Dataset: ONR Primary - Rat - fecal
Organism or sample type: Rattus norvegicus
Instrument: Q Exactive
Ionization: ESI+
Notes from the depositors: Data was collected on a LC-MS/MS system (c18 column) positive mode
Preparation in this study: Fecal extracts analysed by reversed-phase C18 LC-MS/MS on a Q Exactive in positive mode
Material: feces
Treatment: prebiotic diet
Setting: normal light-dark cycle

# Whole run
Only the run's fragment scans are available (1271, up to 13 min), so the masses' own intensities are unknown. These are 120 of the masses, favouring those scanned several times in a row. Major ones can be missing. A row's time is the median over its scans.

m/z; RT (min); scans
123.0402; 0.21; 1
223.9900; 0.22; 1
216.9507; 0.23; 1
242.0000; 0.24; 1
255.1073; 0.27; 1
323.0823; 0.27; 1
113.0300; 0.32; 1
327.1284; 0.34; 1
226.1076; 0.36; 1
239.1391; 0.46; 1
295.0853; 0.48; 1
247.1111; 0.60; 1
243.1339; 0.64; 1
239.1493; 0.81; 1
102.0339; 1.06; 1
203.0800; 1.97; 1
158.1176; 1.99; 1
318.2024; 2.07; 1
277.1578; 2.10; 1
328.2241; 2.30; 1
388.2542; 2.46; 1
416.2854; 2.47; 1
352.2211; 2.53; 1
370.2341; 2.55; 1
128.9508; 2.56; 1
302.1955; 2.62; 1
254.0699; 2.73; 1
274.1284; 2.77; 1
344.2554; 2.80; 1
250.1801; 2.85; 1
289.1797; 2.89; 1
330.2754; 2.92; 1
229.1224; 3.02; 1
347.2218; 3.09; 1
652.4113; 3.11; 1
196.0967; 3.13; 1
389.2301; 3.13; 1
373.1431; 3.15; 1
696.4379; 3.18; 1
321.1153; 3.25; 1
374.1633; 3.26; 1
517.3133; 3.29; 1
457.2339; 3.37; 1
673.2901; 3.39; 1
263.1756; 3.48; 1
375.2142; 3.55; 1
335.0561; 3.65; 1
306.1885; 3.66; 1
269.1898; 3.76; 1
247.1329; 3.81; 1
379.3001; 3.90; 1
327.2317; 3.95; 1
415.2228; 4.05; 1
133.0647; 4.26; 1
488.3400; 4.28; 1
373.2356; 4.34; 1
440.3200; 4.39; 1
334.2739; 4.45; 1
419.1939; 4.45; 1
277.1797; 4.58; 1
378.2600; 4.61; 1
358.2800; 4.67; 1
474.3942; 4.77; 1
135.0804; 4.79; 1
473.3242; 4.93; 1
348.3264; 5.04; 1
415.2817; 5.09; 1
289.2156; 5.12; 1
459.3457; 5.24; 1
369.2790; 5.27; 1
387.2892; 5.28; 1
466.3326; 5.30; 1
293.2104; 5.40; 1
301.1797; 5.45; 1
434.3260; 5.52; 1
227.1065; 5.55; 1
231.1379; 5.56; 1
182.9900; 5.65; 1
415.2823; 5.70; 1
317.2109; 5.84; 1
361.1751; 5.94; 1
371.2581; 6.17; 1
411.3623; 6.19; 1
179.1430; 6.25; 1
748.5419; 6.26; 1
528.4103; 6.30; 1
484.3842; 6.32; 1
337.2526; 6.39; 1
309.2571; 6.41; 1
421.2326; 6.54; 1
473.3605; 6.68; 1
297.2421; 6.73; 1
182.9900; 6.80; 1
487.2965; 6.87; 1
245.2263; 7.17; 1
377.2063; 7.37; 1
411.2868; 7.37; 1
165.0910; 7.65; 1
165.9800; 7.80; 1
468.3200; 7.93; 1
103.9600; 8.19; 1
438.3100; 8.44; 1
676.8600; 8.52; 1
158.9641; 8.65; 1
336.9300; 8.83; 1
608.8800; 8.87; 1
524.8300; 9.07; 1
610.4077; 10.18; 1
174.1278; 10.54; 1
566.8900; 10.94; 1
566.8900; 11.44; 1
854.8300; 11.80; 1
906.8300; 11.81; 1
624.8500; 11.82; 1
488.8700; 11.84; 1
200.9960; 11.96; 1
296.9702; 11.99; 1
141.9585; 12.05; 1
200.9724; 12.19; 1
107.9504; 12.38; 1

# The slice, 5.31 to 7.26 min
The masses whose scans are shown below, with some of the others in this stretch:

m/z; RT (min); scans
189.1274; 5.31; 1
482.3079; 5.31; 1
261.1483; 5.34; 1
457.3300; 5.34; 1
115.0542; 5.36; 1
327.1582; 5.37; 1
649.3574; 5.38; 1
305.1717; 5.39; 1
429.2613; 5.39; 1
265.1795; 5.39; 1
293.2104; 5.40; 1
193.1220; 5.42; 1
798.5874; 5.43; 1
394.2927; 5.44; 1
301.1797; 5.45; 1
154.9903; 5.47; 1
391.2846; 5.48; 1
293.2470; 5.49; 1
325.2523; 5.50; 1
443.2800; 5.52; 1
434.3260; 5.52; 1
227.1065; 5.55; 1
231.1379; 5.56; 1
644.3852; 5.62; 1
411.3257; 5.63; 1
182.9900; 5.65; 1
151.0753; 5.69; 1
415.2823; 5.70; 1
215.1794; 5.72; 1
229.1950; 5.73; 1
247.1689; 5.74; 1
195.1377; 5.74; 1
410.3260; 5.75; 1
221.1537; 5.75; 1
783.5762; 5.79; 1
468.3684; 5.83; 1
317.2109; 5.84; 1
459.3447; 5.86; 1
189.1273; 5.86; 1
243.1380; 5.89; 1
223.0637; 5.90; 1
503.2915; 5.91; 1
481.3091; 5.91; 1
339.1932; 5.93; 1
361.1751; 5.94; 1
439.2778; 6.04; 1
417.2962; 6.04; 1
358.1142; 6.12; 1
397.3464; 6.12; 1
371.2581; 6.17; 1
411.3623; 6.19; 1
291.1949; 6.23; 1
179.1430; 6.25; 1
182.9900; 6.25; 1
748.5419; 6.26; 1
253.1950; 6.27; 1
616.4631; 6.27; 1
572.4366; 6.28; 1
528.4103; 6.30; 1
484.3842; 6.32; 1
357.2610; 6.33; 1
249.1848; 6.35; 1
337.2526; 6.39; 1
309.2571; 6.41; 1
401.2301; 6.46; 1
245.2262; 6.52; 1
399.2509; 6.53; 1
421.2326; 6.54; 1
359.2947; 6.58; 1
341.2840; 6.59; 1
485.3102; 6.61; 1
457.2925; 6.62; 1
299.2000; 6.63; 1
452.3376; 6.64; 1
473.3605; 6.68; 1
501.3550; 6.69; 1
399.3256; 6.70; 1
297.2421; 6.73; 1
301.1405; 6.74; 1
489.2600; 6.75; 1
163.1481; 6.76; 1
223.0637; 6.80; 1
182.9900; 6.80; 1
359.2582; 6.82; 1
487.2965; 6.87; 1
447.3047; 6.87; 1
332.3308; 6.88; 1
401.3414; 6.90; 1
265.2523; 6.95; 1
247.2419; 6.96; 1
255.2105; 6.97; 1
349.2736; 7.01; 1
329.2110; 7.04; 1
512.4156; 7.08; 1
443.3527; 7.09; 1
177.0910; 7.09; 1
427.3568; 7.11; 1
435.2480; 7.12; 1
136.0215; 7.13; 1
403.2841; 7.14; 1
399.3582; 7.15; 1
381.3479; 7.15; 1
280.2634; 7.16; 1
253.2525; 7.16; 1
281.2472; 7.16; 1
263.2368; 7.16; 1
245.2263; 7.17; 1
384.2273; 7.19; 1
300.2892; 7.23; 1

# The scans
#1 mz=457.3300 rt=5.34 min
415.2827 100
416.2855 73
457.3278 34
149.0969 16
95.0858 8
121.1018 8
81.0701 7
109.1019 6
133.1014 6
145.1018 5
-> Ion formula probably C27H46NaO4+. (p = 0.58).
Ranked candidates for C27H46O4 [M+Na]+: CC(C)OC1CC2CC(O)CCC2(C)C2CCC3(C)C(C(C)CCC(=O)O)CCC3C12, p=0.04 | CC(C)OC(=O)CCC(C)C1CCC2C3C(O)CC4CC(O)CCC4(C)C3CCC12C, p=0.03 | CC(C)OC(=O)CCC(C)C1CCC2C3CCC4CC(O)CCC4(C)C3CC(O)C12C (in silico), p=0.03 | something else, p=0.90
Peak assignments: 81.0701 C6H9+ | 95.0858 C7H11+ | 109.1019 C8H13+ | 121.1018 C9H13+ | 133.1014 C10H13+ | 145.1018 C11H13+ | 149.0969 C10H13O+ | 415.2827 C24H40NaO4+ loss of C3H6 | 457.3278 precursor

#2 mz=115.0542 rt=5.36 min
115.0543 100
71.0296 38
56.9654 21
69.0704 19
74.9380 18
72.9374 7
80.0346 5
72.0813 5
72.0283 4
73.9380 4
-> Not annotated.

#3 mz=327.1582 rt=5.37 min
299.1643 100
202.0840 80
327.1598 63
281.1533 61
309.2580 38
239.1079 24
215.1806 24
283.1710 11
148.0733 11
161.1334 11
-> Ion formula probably C20H23O4+. (p = 0.54).
Peak assignments: 161.1334 C12H17+ | 239.1079 C16H15O2+ loss of C4H8O2 | 281.1533 C19H21O2+ loss of CH2O2 | 299.1643 C19H23O3+ loss of CO | 327.1598 precursor

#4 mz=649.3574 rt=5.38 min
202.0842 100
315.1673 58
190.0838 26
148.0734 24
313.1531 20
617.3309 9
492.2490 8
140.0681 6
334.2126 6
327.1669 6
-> Formula candidates: C34H50N4NaO7+ 0.10.

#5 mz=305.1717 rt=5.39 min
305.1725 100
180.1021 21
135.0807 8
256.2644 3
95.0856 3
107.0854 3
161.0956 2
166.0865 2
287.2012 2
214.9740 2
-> Ion formula probably C16H26NaO4+. Another ion of the same compound would help confirm this.

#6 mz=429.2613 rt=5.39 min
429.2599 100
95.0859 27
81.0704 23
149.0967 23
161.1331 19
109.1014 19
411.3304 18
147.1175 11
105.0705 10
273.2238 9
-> Ion formula probably C24H38NaO5+. (p = 0.75).
Peak assignments: 81.0704 C6H9+ | 95.0859 C7H11+ | 105.0705 C8H9+ | 109.1014 C8H13+ | 147.1175 C11H15+ | 149.0967 C10H13O+ | 161.1331 C12H17+ | 429.2599 precursor

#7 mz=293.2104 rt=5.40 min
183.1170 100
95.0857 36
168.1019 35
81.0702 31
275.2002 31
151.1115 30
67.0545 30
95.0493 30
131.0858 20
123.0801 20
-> Ion formula probably C18H29O3+. (p = 0.86).
Peak assignments: 67.0545 C5H7+ | 81.0702 C6H9+ | 95.0493 C6H7O+ | 95.0857 C7H11+ | 123.0801 C8H11O+ | 131.0858 C10H11+ | 151.1115 C10H15O+ | 275.2002 C18H27O2+ loss of H2O

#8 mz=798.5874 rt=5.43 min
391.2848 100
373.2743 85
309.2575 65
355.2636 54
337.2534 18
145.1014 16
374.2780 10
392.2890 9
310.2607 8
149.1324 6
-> Likely 12-Ketolithocholic acid, CC(CCC(=O)O)C1CCC2C3CCC4CC(O)CCC4(C)C3CC(=O)C12C or a close isomer (C24H38O4, [2M+NH4]+). (p = 0.76). Class: Steroids and steroid derivatives. Another ion of the same compound would help confirm this.
Peak assignments: 145.1014 C11H13+ | 149.1324 C11H17+ | 309.2575 C23H33+ | 337.2534 C24H33O+ | 355.2636 C24H35O2+ | 373.2743 C24H37O3+ | 391.2848 C24H39O4+

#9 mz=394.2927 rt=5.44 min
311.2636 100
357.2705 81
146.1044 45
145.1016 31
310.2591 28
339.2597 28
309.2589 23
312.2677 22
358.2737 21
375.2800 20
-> By mass alone: 145.1016 C11H13+.

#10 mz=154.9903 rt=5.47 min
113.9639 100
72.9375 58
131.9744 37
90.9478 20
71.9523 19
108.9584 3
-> Likely inorganic or metal-containing ion. (p = 0.80)

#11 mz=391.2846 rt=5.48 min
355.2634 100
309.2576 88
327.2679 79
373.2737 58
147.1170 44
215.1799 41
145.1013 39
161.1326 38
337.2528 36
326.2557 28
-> Appears at about the same time as scan 8, and together they fit one molecule, C24H38O4, as [2M+NH4]+ there and [M+H]+ here. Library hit: 12-Ketolithocholic acid; C24H38O4; [M+H]+; C1CC(O)CC2CCC3C(CC(=O)C4(C)C(C(C)CCC(=O)O)CCC34)C12C. Belongs to Steroids and steroid derivatives.
Peak assignments: 145.1013 C11H13+ | 147.1170 C11H15+ | 161.1326 C12H17+ | 215.1799 C16H23+ | 309.2576 C23H33+ | 327.2679 C23H35O+ loss of CH2O2 + H2O | 337.2528 C24H33O+ loss of 3 H2O | 355.2634 C24H35O2+ loss of 2 H2O | 373.2737 C24H37O3+ loss of H2O

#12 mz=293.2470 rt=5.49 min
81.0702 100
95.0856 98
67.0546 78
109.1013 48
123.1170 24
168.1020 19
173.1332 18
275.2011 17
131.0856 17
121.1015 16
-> A weak lead: FA 18:3 methyl ester, C19H32O2, [M+H]+. (p = 0.58).
Peak assignments: 67.0546 C5H7+ | 81.0702 C6H9+ | 95.0856 C7H11+ | 109.1013 C8H13+ | 121.1015 C9H13+ | 123.1170 C9H15+ | 131.0856 C10H11+

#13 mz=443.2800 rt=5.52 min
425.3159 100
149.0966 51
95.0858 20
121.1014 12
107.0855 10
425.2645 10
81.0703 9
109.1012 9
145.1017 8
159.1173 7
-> By mass alone: 159.1173 C12H15+, 149.0966 C10H13O+, 145.1017 C11H13+, 121.1014 C9H13+, 109.1012 C8H13+, 107.0855 C8H11+, 95.0858 C7H11+, 81.0703 C6H9+.

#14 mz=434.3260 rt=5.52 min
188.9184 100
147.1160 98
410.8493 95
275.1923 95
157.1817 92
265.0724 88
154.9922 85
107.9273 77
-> Ion formula probably C26H44NO4+. A better scan would help confirm this.

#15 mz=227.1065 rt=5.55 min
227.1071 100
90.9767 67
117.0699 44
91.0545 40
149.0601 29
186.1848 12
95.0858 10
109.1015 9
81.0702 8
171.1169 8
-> Composition C15H15O2+; not identified further. (p = 0.94).
Ranked candidates for C15H14O2 [M+H]+: Pinosylvin methyl ether, COc1cc(O)cc(C=Cc2ccccc2)c1, p=0.59 | something else, p=0.41
Peak assignments: 81.0702 C6H9+ | 91.0545 C7H7+ | 95.0858 C7H11+ | 117.0699 C9H9+ | 149.0601 C9H9O2+ loss of C6H6 | 171.1169 C13H15+ loss of C2O2 | 227.1071 precursor

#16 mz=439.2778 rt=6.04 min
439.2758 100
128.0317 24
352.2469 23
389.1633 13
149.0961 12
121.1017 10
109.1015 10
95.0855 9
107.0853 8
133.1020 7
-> By mass alone: 149.0961 C10H13O+, 121.1017 C9H13+, 109.1015 C8H13+, 107.0853 C8H11+, 95.0855 C7H11+.

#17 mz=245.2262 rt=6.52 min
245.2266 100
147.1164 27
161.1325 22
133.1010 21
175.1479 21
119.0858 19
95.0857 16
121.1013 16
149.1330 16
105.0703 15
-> Composition C18H29+; not identified further. (p = 1.00).
Peak assignments: 95.0857 C7H11+ | 105.0703 C8H9+ | 119.0858 C9H11+ | 121.1013 C9H13+ | 133.1010 C10H13+ | 147.1164 C11H15+ loss of C7H14 | 149.1330 C11H17+ loss of C7H12 | 161.1325 C12H17+ loss of C6H12 | 175.1479 C13H19+ loss of C5H10 | 245.2266 precursor

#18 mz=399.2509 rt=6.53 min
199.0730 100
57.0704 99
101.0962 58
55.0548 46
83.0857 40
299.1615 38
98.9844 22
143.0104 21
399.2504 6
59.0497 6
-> Tri(butoxyethyl)phosphate, CCCCOCCOP(=O)(OCCOCCCC)OCCOCCCC; C18H39O7P, [M+H]+. No standard was run. (p = 0.97). Class: Organic phosphoric acids and derivatives.
Ranked candidates for C18H39O7P [M+H]+: Tri(butoxyethyl)phosphate, CCCCOCCOP(=O)(OCCOCCCC)OCCOCCCC, p=0.97 | something else, p=0.03
Peak assignments: 55.0548 C4H7+ | 57.0704 C4H9+ | 59.0497 C3H7O+ | 83.0857 C6H11+ | 98.9844 H4O4P+ | 101.0962 C6H13O+ | 143.0104 C2H8O5P+ | 199.0730 C6H16O5P+ | 299.1615 C12H28O6P+ | 399.2504 precursor

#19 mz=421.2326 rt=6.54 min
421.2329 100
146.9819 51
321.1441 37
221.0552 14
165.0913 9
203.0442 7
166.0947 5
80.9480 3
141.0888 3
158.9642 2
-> Comes out with scan 18, and together they fit one molecule, C18H39O7P, as [M+H]+ there and [M+Na]+ here. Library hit: Tri(butoxyethyl)phosphate; C18H39O7P; [M+Na]+; CCCCOCCOP(=O)(OCCOCCCC)OCCOCCCC.
Peak assignments: 141.0888 C6H14NaO2+ | 146.9819 C2H5NaO4P+ | 203.0442 C6H13NaO4P+ | 221.0552 C6H15NaO5P+ | 321.1441 C12H27NaO6P+ | 421.2329 precursor

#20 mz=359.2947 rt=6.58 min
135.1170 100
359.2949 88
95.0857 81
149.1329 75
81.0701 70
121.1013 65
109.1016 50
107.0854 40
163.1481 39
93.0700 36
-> [M+H-H2O]+, C24H40O3, CC(CCC(=O)O)C1CCC2C3CCC4CC(O)CCC4(C)C3CCC12C, Lithocholic acid [level 2].
Peak assignments: 81.0701 C6H9+ | 93.0700 C7H9+ | 95.0857 C7H11+ | 107.0854 C8H11+ | 109.1016 C8H13+ | 121.1013 C9H13+ | 135.1170 C10H15+ | 149.1329 C11H17+ | 163.1481 C12H19+ | 359.2949 precursor

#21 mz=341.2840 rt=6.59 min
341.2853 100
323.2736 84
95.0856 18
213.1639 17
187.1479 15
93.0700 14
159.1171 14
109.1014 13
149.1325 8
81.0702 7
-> Composition C24H37O+; not identified further. (p = 1.00). Class: Steroids and steroid derivatives.
Peak assignments: 81.0702 C6H9+ | 93.0700 C7H9+ | 95.0856 C7H11+ | 109.1014 C8H13+ | 149.1325 C11H17+ | 159.1171 C12H15+ | 187.1479 C14H19+ | 213.1639 C16H21+ | 323.2736 C24H35+ loss of H2O | 341.2853 precursor

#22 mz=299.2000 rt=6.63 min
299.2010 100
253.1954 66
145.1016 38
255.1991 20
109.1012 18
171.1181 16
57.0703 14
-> Composition C20H27O2+; not identified further. (p = 0.91).
Ranked candidates for C20H26O2 [M+H]+: CC12C=CC3C(CCC4=C=CC(C(=O)O)CC43C)C1CCC2, p=0.09 | CC12CCCC1C1C=CC3=C(CC(=O)O)CC=CC3C1CC2, p=0.03 | something else, p=0.88
Peak assignments: 57.0703 C4H9+ | 109.1012 C8H13+ | 145.1016 C11H13+ | 253.1954 C19H25+ loss of CH2O2 | 299.2010 precursor

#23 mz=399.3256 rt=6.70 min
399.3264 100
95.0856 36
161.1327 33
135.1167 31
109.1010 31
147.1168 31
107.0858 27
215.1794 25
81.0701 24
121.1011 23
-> Likely formula C27H46O4 ([M+H-2H2O]+, ion C27H43O2+). (p = 0.74). Class: Steroids and steroid derivatives.
Ranked candidates: 3beta,7beta-Dihydroxy-5beta-cholestan-26-oic acid, CC(CCCC(C)C1CCC2C3C(O)CC4CC(O)CCC4(C)C3CCC12C)C(=O)O as [M+H-2H2O]+, p=0.21 | 3-hydroxy-5-cholestenoic acid, CC(CCCC(C)C1CCC2C3CC=C4CC(O)CCC4(C)C3CCC12C)C(=O)O as [M+H-H2O]+, p=0.20 | something else, p=0.59
Peak assignments: 81.0701 C6H9+ | 95.0856 C7H11+ | 107.0858 C8H11+ | 109.1010 C8H13+ | 121.1011 C9H13+ | 135.1167 C10H15+ | 147.1168 C11H15+ | 161.1327 C12H17+ | 215.1794 C16H23+ | 399.3264 precursor

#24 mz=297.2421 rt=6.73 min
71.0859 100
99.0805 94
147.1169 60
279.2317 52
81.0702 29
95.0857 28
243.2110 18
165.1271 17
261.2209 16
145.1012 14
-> Composition C18H33O3+; not identified further. (p = 1.00).
Peak assignments: 71.0859 C5H11+ | 81.0702 C6H9+ | 95.0857 C7H11+ | 99.0805 C6H11O+ | 145.1012 C11H13+ | 147.1169 C11H15+ | 165.1271 C11H17O+ | 243.2110 C18H27+ loss of 3 H2O | 261.2209 C18H29O+ loss of 2 H2O | 279.2317 C18H31O2+ loss of H2O

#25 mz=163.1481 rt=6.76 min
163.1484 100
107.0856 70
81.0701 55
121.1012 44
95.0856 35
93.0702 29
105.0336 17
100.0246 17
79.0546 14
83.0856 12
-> Composition C12H19+; not identified further. (p = 0.99).
Peak assignments: 79.0546 C6H7+ loss of C6H12 | 81.0701 C6H9+ loss of C6H10 | 83.0856 C6H11+ loss of C6H8 | 93.0702 C7H9+ loss of C5H10 | 95.0856 C7H11+ loss of C5H8 | 107.0856 C8H11+ loss of C4H8 | 121.1012 C9H13+ loss of C3H6 | 163.1484 precursor

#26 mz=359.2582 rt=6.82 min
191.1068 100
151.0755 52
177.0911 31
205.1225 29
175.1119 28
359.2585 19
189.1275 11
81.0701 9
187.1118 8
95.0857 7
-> Composition C23H35O3+; not identified further. (p = 1.00).
Peak assignments: 81.0701 C6H9+ | 95.0857 C7H11+ | 151.0755 C9H11O2+ | 175.1119 C12H15O+ | 177.0911 C11H13O2+ | 187.1118 C13H15O+ | 189.1275 C13H17O+ | 191.1068 C12H15O2+ | 205.1225 C13H17O2+ | 359.2585 precursor

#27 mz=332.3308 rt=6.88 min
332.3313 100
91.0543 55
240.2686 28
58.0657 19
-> Composition C23H42N+; not identified further. (p = 1.00). Class: Benzene and substituted derivatives.
Peak assignments: 58.0657 C3H8N+ | 91.0543 C7H7+ | 240.2686 C16H34N+ loss of C7H8 | 332.3313 precursor

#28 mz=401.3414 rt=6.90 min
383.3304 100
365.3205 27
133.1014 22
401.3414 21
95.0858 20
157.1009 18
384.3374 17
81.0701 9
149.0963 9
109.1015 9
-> Composition C27H45O2+; not identified further. (p = 1.00). Class: Steroids and steroid derivatives.
Peak assignments: 81.0701 C6H9+ | 95.0858 C7H11+ | 109.1015 C8H13+ | 133.1014 C10H13+ | 149.0963 C10H13O+ | 157.1009 C12H13+ | 365.3205 C27H41+ loss of 2 H2O | 383.3304 C27H43O+ loss of H2O | 401.3414 precursor

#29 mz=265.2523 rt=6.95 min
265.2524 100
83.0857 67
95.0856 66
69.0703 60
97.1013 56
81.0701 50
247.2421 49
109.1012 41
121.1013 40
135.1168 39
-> [M+H-H2O]+ of FA 18:1, C18H34O2; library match, given at the level the spectrum supports. Belongs to fatty acid.
Peak assignments: 69.0703 C5H9+ | 81.0701 C6H9+ | 83.0857 C6H11+ | 95.0856 C7H11+ | 97.1013 C7H13+ | 109.1012 C8H13+ | 121.1013 C9H13+ | 135.1168 C10H15+ | 247.2421 C18H31+ loss of H2O | 265.2524 precursor

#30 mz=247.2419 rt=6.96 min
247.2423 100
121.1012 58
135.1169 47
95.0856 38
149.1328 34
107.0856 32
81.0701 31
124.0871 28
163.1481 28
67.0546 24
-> Comes out with scan 29, and the two masses fit one molecule, C18H34O2, as [M+H-H2O]+ there and [M+H-2H2O]+ here. So this ion is probably C18H31+.
Peak assignments: 67.0546 C5H7+ | 81.0701 C6H9+ | 95.0856 C7H11+ | 107.0856 C8H11+ | 121.1012 C9H13+ | 135.1169 C10H15+ | 149.1328 C11H17+ loss of C7H14 | 163.1481 C12H19+ loss of C6H12 | 247.2423 precursor

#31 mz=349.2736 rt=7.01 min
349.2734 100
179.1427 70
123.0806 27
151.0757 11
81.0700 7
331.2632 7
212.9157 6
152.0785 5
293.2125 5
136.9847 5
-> Composition C22H37O3+; not identified further. (p = 0.99).
Peak assignments: 81.0700 C6H9+ | 123.0806 C8H11O+ | 151.0757 C9H11O2+ | 179.1427 C12H19O+ | 293.2125 C18H29O3+ loss of C4H8 | 331.2632 C22H35O2+ loss of H2O | 349.2734 precursor

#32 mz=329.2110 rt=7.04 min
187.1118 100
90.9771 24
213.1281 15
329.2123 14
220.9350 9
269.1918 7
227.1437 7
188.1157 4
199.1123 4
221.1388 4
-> Likely formula C21H28O3 ([M+H]+, ion C21H29O3+). (p = 0.95). Class: Prenol lipids.
Ranked candidates for C21H28O3 [M+H]+: methyl 7-oxodehydroabietate, COC(=O)C1(C)CCCC2(C)c3ccc(C(C)C)cc3C(=O)CC12, p=0.49 | COC(=O)C1(C)CCCC2(C)c3cc(O)c(C(C)C)cc3C=CC12, p=0.14 | C=C(C)c1cc(O)cc2c1CCC1C(C)(C(=O)OC)CCCC21C, p=0.06 | something else, p=0.31
Peak assignments: 187.1118 C13H15O+ | 213.1281 C15H17O+ | 227.1437 C16H19O+ | 329.2123 precursor

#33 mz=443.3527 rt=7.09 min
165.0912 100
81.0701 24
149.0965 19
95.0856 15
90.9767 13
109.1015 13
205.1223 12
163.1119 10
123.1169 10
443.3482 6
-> Composition C29H47O3+; not identified further. (p = 1.00). Class: Prenol lipids.
Ranked candidates: 13'-carboxy-alpha-tocopherol, Cc1c(C)c2c(c(C)c1O)CCC(C)(CCCC(C)CCCC(C)CCCC(C)C(=O)O)O2 as [M+H-H2O]+, p=0.09 | CC(C=O)=CCCC(C)CCCC(C)CCCC1(C)CCc2c(C)c(O)c(C)c(C)c2O1 as [M+H]+ (in silico), p=0.03 | something else, p=0.88
Peak assignments: 81.0701 C6H9+ | 95.0856 C7H11+ | 109.1015 C8H13+ | 123.1169 C9H15+ | 149.0965 C10H13O+ | 163.1119 C11H15O+ | 165.0912 C10H13O2+ | 205.1223 C13H17O2+ | 443.3482 precursor

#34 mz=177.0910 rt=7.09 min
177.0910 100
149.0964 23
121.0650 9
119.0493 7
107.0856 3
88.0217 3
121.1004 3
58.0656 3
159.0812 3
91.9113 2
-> Composition C11H13O2+; not identified further. (p = 1.00).
Peak assignments: 107.0856 C8H11+ loss of C3H2O2 | 119.0493 C8H7O+ loss of C3H6O | 121.0650 C8H9O+ loss of C3H4O | 121.1004 C9H13+ loss of C2O2 | 149.0964 C10H13O+ loss of CO | 159.0812 C11H11O+ loss of H2O | 177.0910 precursor

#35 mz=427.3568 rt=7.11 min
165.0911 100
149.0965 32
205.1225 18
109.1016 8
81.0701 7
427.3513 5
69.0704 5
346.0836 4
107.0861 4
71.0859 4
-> Composition C29H47O2+; not identified further. (p = 1.00). Class: Prenol lipids.
Peak assignments: 69.0704 C5H9+ | 81.0701 C6H9+ | 107.0861 C8H11+ | 109.1016 C8H13+ | 149.0965 C10H13O+ | 165.0911 C10H13O2+ | 205.1225 C13H17O2+

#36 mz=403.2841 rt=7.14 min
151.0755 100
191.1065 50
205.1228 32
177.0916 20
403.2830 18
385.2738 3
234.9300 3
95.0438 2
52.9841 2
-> Composition C25H39O4+; not identified further. (p = 1.00).
Peak assignments: 151.0755 C9H11O2+ | 177.0916 C11H13O2+ | 191.1065 C12H15O2+ | 205.1228 C13H17O2+ | 403.2830 precursor

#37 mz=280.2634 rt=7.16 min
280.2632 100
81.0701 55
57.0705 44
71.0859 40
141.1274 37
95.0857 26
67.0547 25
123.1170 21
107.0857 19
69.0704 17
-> Composition C18H34NO+; not identified further. (p = 0.99).
Peak assignments: 57.0705 C4H9+ | 67.0547 C5H7+ | 69.0704 C5H9+ | 71.0859 C5H11+ | 81.0701 C6H9+ | 95.0857 C7H11+ | 107.0857 C8H11+ | 123.1170 C9H15+ | 141.1274 C9H17O+ | 280.2632 precursor

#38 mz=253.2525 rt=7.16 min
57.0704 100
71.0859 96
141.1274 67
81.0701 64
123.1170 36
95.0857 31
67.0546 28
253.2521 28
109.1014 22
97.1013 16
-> Composition C17H33O+; not identified further. (p = 1.00). Class: Fatty Acyls.
Peak assignments: 57.0704 C4H9+ | 67.0546 C5H7+ | 71.0859 C5H11+ | 81.0701 C6H9+ | 95.0857 C7H11+ | 97.1013 C7H13+ | 109.1014 C8H13+ | 123.1170 C9H15+ | 141.1274 C9H17O+ | 253.2521 precursor

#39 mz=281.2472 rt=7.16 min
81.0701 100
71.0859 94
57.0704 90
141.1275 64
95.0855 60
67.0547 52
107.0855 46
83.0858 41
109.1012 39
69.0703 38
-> Composition C18H33O2+; not identified further. (p = 1.00). Class: Fatty Acyls.
Peak assignments: 57.0704 C4H9+ | 67.0547 C5H7+ | 69.0703 C5H9+ | 71.0859 C5H11+ | 81.0701 C6H9+ | 83.0858 C6H11+ | 95.0855 C7H11+ | 107.0855 C8H11+ | 109.1012 C8H13+ | 141.1275 C9H17O+

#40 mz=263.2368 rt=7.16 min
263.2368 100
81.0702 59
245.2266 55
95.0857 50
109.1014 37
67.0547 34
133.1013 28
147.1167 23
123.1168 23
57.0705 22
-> Composition C18H31O+; not identified further. (p = 1.00). Class: Fatty Acyls.
Peak assignments: 57.0705 C4H9+ | 67.0547 C5H7+ | 81.0702 C6H9+ | 95.0857 C7H11+ | 109.1014 C8H13+ | 123.1168 C9H15+ | 133.1013 C10H13+ | 147.1167 C11H15+ | 245.2266 C18H29+ loss of H2O | 263.2368 precursor

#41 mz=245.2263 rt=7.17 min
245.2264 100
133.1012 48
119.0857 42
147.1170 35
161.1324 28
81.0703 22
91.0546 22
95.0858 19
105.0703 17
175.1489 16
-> Composition C18H29+; not identified further. (p = 1.00).
Peak assignments: 81.0703 C6H9+ | 91.0546 C7H7+ | 95.0858 C7H11+ | 105.0703 C8H9+ | 119.0857 C9H11+ | 133.1012 C10H13+ | 147.1170 C11H15+ loss of C7H14 | 161.1324 C12H17+ loss of C6H12 | 175.1489 C13H19+ loss of C5H10 | 245.2264 precursor

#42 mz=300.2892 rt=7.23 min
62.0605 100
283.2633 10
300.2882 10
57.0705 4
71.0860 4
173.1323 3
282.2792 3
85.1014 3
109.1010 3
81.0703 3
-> Level 2: Palmitoylethanolamide | C18H37NO2 | [M+H]+ | CCCCCCCCCCCCCCCC(=O)NCCO Lipid shorthand: NAE 16:0. Branching and double-bond position are not determined by this spectrum. (Carboximidic acids and derivatives).
Peak assignments: 57.0705 C4H9+ | 62.0605 C2H8NO+ | 71.0860 C5H11+ | 81.0703 C6H9+ | 85.1014 C6H13+ | 109.1010 C8H13+ | 282.2792 C18H36NO+ loss of H2O | 283.2633 C18H35O2+ loss of NH3 | 300.2882 precursor

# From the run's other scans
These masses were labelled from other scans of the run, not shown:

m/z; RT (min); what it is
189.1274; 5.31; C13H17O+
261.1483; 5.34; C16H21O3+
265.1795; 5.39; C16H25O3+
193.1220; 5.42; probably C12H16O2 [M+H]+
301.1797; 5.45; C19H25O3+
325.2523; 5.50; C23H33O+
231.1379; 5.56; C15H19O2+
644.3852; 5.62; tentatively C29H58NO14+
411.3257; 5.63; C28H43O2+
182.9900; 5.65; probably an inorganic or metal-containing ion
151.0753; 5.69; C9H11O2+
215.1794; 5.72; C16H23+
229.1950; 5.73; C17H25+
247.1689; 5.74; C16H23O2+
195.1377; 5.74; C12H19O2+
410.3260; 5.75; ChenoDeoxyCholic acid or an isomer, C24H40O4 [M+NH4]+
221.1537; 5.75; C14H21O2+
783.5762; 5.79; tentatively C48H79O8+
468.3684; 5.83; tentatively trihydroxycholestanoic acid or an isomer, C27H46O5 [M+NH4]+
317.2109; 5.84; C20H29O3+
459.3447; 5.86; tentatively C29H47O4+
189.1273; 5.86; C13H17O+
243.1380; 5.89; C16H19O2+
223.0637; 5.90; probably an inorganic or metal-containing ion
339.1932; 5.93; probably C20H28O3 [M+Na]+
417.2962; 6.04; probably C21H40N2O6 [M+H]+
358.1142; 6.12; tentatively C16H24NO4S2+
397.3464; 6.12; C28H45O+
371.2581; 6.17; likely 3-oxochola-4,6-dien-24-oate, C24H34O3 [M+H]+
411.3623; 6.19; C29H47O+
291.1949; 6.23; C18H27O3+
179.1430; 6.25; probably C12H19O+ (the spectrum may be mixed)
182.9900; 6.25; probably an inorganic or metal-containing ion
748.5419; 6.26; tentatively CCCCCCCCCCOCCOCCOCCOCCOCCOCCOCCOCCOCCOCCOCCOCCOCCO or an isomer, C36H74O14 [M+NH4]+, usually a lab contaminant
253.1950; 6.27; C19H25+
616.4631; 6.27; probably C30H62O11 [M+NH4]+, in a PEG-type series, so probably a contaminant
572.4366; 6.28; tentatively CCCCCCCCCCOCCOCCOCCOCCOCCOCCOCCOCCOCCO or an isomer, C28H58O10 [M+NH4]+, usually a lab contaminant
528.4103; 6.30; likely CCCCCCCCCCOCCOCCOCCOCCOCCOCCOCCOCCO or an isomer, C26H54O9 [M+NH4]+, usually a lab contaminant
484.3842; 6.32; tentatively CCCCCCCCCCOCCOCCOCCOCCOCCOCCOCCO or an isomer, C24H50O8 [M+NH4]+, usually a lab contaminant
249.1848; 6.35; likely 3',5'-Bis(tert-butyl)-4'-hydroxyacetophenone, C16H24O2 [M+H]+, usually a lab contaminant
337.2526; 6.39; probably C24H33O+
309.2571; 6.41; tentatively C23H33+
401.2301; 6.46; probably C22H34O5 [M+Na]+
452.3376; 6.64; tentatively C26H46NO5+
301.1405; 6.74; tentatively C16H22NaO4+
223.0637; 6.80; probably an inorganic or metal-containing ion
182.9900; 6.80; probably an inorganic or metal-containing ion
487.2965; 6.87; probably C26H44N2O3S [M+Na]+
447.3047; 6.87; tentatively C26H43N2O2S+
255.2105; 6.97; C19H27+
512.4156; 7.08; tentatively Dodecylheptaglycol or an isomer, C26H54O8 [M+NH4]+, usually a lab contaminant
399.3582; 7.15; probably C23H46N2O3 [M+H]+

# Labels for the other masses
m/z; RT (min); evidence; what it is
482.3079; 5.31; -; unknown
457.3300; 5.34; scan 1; tentatively C27H46NaO4+
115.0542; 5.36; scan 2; unknown
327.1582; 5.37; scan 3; tentatively C20H23O4+
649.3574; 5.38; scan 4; unknown
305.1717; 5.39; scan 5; tentatively C16H26NaO4+
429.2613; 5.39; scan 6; tentatively C24H38NaO5+
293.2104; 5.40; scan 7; tentatively C18H29O3+
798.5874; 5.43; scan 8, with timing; probably [2M+NH4]+ of the molecule that gives 391.2846 (putatively 12-Ketolithocholic acid)
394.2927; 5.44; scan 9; unknown
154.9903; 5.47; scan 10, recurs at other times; probably an inorganic or metal-containing ion (perhaps background, or a peak's tail)
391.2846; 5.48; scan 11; putatively 12-Ketolithocholic acid, C24H38O4 [M+H]+
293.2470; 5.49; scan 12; tentatively FA 18:3 methyl ester, C19H32O2 [M+H]+
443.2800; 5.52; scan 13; unknown
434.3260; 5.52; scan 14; tentatively C26H44NO4+
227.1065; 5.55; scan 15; C15H15O2+
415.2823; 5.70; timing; probably [M+Na]+ of the molecule that gives 410.3260 (ChenoDeoxyCholic acid or an isomer)
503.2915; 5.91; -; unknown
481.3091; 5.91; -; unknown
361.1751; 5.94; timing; probably [M+2Na-H]+ of the molecule that gives 339.1932 (C20H28O3)
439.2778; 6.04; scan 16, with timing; probably [M+Na]+ of the molecule that gives 417.2962 (C21H40N2O6)
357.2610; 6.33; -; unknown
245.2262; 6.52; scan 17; C18H29+
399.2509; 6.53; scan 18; Tri(butoxyethyl)phosphate, C18H39O7P [M+H]+, usually a lab contaminant
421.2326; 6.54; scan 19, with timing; probably [M+Na]+ of the molecule that gives 399.2509 (Tri(butoxyethyl)phosphate), usually a lab contaminant
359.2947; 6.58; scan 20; putatively Lithocholic acid, C24H40O3 [M+H-H2O]+
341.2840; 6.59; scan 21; C24H37O+
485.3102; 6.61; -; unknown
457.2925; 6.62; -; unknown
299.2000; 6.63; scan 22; C20H27O2+
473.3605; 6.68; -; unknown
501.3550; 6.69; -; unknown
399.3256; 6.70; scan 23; probably C27H46O4 [M+H-2H2O]+
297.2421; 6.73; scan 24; C18H33O3+
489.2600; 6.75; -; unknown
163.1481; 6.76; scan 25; C12H19+
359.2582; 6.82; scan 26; C23H35O3+
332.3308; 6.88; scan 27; C23H42N+
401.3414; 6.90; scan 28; C27H45O2+
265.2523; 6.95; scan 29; putatively FA 18:1, C18H34O2 [M+H-H2O]+
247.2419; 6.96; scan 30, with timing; probably [M+H-2H2O]+ of the molecule that gives 265.2523 (putatively FA 18:1)
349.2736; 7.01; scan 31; C22H37O3+
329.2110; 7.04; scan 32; probably C21H28O3 [M+H]+
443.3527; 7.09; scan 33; C29H47O3+
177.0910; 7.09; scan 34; C11H13O2+
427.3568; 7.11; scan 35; C29H47O2+
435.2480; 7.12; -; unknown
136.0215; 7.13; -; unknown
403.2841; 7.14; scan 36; C25H39O4+
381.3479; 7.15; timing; probably [M+H-H2O]+ of the molecule that gives 399.3582 (C23H46N2O3)
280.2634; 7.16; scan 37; C18H34NO+
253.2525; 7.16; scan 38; C17H33O+
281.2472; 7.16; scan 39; C18H33O2+
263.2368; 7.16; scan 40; C18H31O+
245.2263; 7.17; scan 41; C18H29+
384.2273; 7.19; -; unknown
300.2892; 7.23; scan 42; putatively Palmitoylethanolamide or an isomer, C18H37NO2 [M+H]+

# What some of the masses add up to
- At 5.48 min, 2 masses probably come from one molecule, putatively 12-Ketolithocholic acid (C24H38O4): 391.2846 [M+H]+ and 798.5874 [2M+NH4]+.
- At 5.75 min, 2 masses probably come from one molecule, ChenoDeoxyCholic acid or an isomer (C24H40O4): 410.3260 [M+NH4]+ and 415.2823 [M+Na]+.
- At 5.93 min, 2 masses probably come from one molecule, C20H28O3: 339.1932 [M+Na]+ and 361.1751 [M+2Na-H]+.
- At 6.04 min, 2 masses probably come from one molecule, C21H40N2O6: 417.2962 [M+H]+ and 439.2778 [M+Na]+.
- At 6.53 min, 2 masses probably come from one molecule, Tri(butoxyethyl)phosphate (C18H39O7P), usually a lab contaminant: 399.2509 [M+H]+ and 421.2326 [M+Na]+.
- At 6.95 min, 2 masses probably come from one molecule, putatively FA 18:1 (C18H34O2): 265.2523 [M+H-H2O]+ and 247.2419 [M+H-2H2O]+.
- At 7.15 min, 2 masses probably come from one molecule, C23H46N2O3: 399.3582 [M+H]+ and 381.3479 [M+H-H2O]+.